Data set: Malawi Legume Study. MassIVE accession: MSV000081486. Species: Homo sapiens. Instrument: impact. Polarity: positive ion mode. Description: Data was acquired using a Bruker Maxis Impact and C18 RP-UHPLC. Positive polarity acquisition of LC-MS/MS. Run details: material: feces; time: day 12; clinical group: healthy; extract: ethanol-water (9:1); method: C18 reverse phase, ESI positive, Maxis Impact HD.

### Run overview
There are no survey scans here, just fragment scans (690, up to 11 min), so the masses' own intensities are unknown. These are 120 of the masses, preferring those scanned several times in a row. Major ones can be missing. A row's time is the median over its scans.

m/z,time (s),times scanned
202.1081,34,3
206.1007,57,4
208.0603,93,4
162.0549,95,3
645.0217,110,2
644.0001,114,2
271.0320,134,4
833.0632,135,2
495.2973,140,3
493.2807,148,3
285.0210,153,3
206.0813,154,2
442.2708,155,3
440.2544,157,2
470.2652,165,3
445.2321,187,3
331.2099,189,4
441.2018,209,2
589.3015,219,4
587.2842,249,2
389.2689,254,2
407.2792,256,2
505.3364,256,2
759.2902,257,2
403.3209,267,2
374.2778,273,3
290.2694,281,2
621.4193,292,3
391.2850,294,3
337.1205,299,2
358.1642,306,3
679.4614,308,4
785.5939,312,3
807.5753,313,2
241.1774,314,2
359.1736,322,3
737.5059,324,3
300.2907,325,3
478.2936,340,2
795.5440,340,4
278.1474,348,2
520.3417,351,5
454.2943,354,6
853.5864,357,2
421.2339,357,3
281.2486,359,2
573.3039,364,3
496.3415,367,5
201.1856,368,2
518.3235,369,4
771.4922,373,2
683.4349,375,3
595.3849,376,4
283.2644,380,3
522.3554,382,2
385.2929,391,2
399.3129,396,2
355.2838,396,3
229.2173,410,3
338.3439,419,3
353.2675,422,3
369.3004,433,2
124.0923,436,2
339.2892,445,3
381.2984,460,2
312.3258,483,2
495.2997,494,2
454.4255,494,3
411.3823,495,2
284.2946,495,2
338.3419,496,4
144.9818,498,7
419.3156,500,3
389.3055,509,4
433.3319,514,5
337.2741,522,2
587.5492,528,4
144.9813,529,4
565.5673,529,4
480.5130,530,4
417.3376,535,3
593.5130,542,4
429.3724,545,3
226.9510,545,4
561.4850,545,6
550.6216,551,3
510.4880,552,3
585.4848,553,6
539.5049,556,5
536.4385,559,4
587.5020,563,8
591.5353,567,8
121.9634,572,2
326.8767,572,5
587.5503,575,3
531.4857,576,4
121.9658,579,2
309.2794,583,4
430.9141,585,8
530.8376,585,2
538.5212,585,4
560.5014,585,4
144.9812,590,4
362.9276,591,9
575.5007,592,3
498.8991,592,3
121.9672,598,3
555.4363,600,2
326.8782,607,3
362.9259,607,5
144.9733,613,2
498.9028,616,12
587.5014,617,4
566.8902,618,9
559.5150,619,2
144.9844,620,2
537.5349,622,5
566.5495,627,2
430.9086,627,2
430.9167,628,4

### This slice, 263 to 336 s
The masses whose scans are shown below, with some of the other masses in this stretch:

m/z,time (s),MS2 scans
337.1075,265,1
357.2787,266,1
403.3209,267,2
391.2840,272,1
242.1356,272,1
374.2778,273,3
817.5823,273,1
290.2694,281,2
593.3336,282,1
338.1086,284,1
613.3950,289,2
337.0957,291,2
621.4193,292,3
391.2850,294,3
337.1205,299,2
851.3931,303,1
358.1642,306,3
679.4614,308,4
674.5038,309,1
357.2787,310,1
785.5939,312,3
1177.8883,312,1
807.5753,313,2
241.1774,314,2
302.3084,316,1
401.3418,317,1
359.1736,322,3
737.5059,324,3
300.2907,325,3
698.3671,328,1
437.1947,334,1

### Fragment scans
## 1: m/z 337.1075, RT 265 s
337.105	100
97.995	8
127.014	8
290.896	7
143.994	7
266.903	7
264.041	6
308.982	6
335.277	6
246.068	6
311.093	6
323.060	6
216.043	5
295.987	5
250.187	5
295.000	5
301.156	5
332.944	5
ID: Ion formula probably C18H18NaO5+. Another ion of the same compound would help confirm this.

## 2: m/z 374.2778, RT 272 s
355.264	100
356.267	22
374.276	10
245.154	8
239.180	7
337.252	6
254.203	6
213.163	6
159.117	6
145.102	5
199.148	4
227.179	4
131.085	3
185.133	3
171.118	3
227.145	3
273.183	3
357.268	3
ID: Candidate ion formulas, none certain: C22H36N3O2+ 0.62. If right, neutral C22H35N3O2, [M+H]+. Assuming C22H36N3O2+: assigned ions: 245.154 C16H21O2+, 239.180 C18H23+, 213.163 C16H21+, 199.148 C15H19+, 159.117 C12H15+, 145.102 C11H13+. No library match.

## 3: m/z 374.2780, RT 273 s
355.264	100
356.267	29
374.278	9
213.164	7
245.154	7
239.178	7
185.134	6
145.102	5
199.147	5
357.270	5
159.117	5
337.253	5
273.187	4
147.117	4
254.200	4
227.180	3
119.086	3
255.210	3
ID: Candidate ion formulas, none certain: C22H36N3O2+ 0.67. If right, neutral C22H35N3O2, [M+H]+. Assuming C22H36N3O2+: peaks explained: 273.187 C18H25O2+, 245.154 C16H21O2+, 239.178 C18H23+, 213.164 C16H21+, 199.147 C15H19+, 185.134 C14H17+, 159.117 C12H15+, 147.117 C11H15+, 145.102 C11H13+. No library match.

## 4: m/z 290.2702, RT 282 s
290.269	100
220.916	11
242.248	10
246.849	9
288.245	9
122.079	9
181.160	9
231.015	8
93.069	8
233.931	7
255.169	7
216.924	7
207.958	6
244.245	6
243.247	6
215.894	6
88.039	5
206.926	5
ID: Ion formula probably C16H36NO3+. This scan alone may not settle the call.

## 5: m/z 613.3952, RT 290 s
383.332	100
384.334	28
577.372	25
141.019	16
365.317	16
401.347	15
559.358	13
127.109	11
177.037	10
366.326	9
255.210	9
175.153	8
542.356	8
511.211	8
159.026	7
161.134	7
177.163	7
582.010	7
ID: Ion C33H57O10+, likely [M+H]+ of C33H56O10; structure open. (p = 0.74).
Peak assignments:
  m/z 577.372 C33H53O8+
  m/z 383.332 C27H43O+
  m/z 255.210 C19H27+
  m/z 177.163 C13H21+
  m/z 141.019 C6H5O4+
Ranked candidates for C33H56O10 [M+H]+:
  cholestane-3,7,12,25-tetrol-3-glucuronide, CC(CCCC(C)(C)O)C1CCC2C3C(O)CC4CC(OC5OC(C(=O)O)C(O)C(O)C5O)CCC4(C)C3CC(O)C12C 0.21
  CC(CO)CCCC(C)C1CCC2C3C(O)CC4CC(OC5OC(C(=O)O)C(O)C(O)C5O)CCC4(C)C3CC(O)C12C (in silico) 0.03
  other 0.76

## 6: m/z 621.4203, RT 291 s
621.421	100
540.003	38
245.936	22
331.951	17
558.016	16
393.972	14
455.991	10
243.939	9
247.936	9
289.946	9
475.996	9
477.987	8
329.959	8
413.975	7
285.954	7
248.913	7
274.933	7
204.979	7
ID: The ion is C30H62NaO11+. Another ion of the same compound would help confirm this. Much of the strong signal is not assigned to this ion.

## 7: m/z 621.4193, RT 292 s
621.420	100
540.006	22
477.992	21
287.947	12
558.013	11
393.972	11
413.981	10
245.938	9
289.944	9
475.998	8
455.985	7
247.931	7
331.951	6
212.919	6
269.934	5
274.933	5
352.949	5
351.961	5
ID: The ion is C30H62NaO11+. Another ion of the same compound would help confirm this.

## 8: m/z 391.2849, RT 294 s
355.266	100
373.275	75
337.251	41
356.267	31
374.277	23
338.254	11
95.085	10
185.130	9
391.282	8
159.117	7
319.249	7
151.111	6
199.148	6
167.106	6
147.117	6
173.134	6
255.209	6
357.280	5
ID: Likely cholic acid, CC(CCC(=O)O)C1CCC2C3C(O)CC4CC(O)CCC4(C)C3CC(O)C12C or a close isomer (C24H40O5, [M+H-H2O]+). (p = 0.73). Likely class: Steroids and steroid derivatives.
Peak assignments:
  m/z 391.282 C24H39O4+ precursor
  m/z 373.275 C24H37O3+
  m/z 355.266 C24H35O2+
  m/z 337.251 C24H33O+
  m/z 255.209 C19H27+
  m/z 199.148 C15H19+
  m/z 173.134 C13H17+
  m/z 167.106 C10H15O2+
  m/z 159.117 C12H15+
  m/z 151.111 C10H15O+
  m/z 147.117 C11H15+
  m/z 95.085 C7H11+
Ranked candidates:
  cholic acid, CC(CCC(=O)O)C1CCC2C3C(O)CC4CC(O)CCC4(C)C3CC(O)C12C as [M+H-H2O]+ 0.35
  CC(CCC(=O)O)C1CCC2C3CCC4CC(O)CCC4(C)C34OC4CC12C as [M+H]+ 0.04
  3beta-Hydroxy-11-oxo-5beta-cholan-24-oic Acid, CC(CCC(=O)O)C1CCC2C3CCC4CC(O)CCC4(C)C3C(=O)CC12C as [M+H]+ 0.04
  CC(CCC(=O)O)C1CCC2C3C(O)CC4CC(O)CCC4(C)C3C(O)CC12C as [M+H-H2O]+ 0.04
  3alpha,12alpha,15alpha-Trihydroxy-5beta-cholan-24-oic Acid, CC(CCC(=O)O)C1CC(O)C2C3CCC4CC(O)CCC4(C)C3CC(O)C12C as [M+H-H2O]+ 0.04
  other 0.49

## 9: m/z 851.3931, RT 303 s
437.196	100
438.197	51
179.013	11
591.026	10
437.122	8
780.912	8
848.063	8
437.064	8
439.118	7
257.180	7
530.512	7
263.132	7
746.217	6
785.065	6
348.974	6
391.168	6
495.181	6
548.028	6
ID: Ion formula probably C48H60NaO12+. This scan alone may not settle the call. (p = 0.77)

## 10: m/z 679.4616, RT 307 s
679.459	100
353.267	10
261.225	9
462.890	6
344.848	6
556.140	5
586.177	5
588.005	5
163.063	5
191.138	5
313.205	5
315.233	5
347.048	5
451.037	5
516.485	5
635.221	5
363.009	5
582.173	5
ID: Ion formula probably C33H68NaO12+. Another ion of the same compound would help confirm this.

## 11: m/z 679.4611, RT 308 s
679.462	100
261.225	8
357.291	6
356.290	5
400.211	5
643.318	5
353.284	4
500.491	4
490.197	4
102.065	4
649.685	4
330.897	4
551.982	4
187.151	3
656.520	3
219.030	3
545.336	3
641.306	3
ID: Ion formula probably C33H68NaO12+. Another ion of the same compound would help confirm this.

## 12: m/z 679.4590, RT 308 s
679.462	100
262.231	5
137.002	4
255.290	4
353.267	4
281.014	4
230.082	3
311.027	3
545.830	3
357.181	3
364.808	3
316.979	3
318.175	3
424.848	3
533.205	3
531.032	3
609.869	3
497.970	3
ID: Ion formula probably C33H68NaO12+. Another ion of the same compound would help confirm this.

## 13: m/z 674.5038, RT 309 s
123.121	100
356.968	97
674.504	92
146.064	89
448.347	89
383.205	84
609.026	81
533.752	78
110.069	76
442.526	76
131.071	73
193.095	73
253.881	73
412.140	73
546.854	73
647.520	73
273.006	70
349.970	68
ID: Ion formula probably C33H72NO12+. This scan alone may not settle the call. Much of the strong signal is not assigned to this ion.

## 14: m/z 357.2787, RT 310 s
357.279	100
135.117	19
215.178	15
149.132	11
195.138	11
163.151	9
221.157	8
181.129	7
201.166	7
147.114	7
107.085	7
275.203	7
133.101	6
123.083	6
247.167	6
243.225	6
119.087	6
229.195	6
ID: The ion is C24H37O2+.

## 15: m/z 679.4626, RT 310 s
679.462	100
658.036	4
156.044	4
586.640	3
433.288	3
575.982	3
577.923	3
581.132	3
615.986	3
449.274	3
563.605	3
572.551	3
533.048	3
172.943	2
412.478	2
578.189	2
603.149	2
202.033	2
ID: Ion formula probably C33H68NaO12+. Another ion of the same compound would help confirm this.

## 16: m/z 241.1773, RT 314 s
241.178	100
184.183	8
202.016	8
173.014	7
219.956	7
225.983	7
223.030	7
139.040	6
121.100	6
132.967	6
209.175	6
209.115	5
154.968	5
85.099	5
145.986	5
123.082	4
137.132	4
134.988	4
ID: Ion formula probably C12H26NaO3+.

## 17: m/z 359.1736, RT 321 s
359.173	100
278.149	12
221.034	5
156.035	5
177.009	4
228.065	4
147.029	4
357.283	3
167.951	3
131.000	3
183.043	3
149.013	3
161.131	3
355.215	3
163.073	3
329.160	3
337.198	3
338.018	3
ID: Formula: undetermined. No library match.

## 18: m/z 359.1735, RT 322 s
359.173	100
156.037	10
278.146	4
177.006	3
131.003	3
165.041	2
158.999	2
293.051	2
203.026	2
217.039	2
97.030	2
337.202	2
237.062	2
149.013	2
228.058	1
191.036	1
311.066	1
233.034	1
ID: Formula: undetermined. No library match.

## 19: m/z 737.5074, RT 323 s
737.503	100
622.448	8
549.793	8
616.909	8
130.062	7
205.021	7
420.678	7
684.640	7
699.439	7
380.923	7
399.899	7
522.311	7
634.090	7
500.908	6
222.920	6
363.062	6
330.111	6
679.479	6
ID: Ion formula probably C36H74NaO13+. Another ion of the same compound would help confirm this.

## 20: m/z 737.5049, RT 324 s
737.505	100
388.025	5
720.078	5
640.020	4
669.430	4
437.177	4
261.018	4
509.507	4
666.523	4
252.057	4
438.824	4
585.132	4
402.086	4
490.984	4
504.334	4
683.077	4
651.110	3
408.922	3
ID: Ion formula probably C36H74NaO13+. Another ion of the same compound would help confirm this.

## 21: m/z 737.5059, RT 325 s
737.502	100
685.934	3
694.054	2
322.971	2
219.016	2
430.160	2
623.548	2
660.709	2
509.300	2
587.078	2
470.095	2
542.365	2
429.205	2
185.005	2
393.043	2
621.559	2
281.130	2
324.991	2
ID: Ion formula probably C36H74NaO13+. Another ion of the same compound would help confirm this.

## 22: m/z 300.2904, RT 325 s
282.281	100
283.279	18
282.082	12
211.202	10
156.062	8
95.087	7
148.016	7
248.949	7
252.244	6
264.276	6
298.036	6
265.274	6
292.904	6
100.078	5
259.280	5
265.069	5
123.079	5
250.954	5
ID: Ion C18H38NO2+, likely [M+H]+ of C18H37NO2; structure open. (p = 0.86).
Peak assignments:
  m/z 282.281 C18H36NO+

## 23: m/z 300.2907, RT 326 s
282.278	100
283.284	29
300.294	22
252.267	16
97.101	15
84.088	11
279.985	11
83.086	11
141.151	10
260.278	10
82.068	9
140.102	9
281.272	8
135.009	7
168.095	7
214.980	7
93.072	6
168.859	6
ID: Ion C18H38NO2+, likely [M+H]+ of C18H37NO2; structure open. (p = 0.87).
Peak assignments:
  m/z 282.278 C18H36NO+
  m/z 97.101 C7H13+
  m/z 83.086 C6H11+

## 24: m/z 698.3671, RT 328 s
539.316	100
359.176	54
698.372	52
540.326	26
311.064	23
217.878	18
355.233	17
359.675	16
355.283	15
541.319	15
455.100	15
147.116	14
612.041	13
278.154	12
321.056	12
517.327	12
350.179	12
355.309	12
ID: Formula: undetermined. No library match.

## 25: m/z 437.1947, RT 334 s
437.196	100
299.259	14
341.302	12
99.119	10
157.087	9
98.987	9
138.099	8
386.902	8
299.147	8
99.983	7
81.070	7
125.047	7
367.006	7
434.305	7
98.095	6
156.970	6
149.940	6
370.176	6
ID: Ion formula probably C24H30NaO6+. This scan alone may not settle the call.

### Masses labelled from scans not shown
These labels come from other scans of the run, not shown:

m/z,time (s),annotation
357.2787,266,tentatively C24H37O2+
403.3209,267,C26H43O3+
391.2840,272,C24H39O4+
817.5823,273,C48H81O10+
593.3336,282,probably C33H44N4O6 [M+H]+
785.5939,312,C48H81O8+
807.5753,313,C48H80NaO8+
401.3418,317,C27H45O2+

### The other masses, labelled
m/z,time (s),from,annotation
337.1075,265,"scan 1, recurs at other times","tentatively C18H18NaO5+ (perhaps background, or a peak's tail)"
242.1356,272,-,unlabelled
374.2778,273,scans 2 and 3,unlabelled
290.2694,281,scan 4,tentatively C16H36NO3+
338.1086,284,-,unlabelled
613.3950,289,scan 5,probably C33H56O10 [M+H]+
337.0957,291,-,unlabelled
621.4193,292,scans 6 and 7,probably C30H62NaO11+ (the spectrum may be mixed)
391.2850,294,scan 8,"likely cholic acid or an isomer, C24H40O5 [M+H-H2O]+"
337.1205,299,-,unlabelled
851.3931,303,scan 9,tentatively C48H60NaO12+
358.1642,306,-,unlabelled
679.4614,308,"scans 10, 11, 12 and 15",tentatively C33H68NaO12+
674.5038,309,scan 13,tentatively C33H72NO12+ (the spectrum may be mixed)
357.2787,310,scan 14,probably C24H37O2+
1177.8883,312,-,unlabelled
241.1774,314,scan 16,tentatively C12H26NaO3+
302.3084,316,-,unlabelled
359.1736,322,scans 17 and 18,unlabelled
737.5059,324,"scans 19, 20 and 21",tentatively C36H74NaO13+
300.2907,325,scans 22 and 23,probably C18H37NO2 [M+H]+
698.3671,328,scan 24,unlabelled
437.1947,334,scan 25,tentatively C24H30NaO6+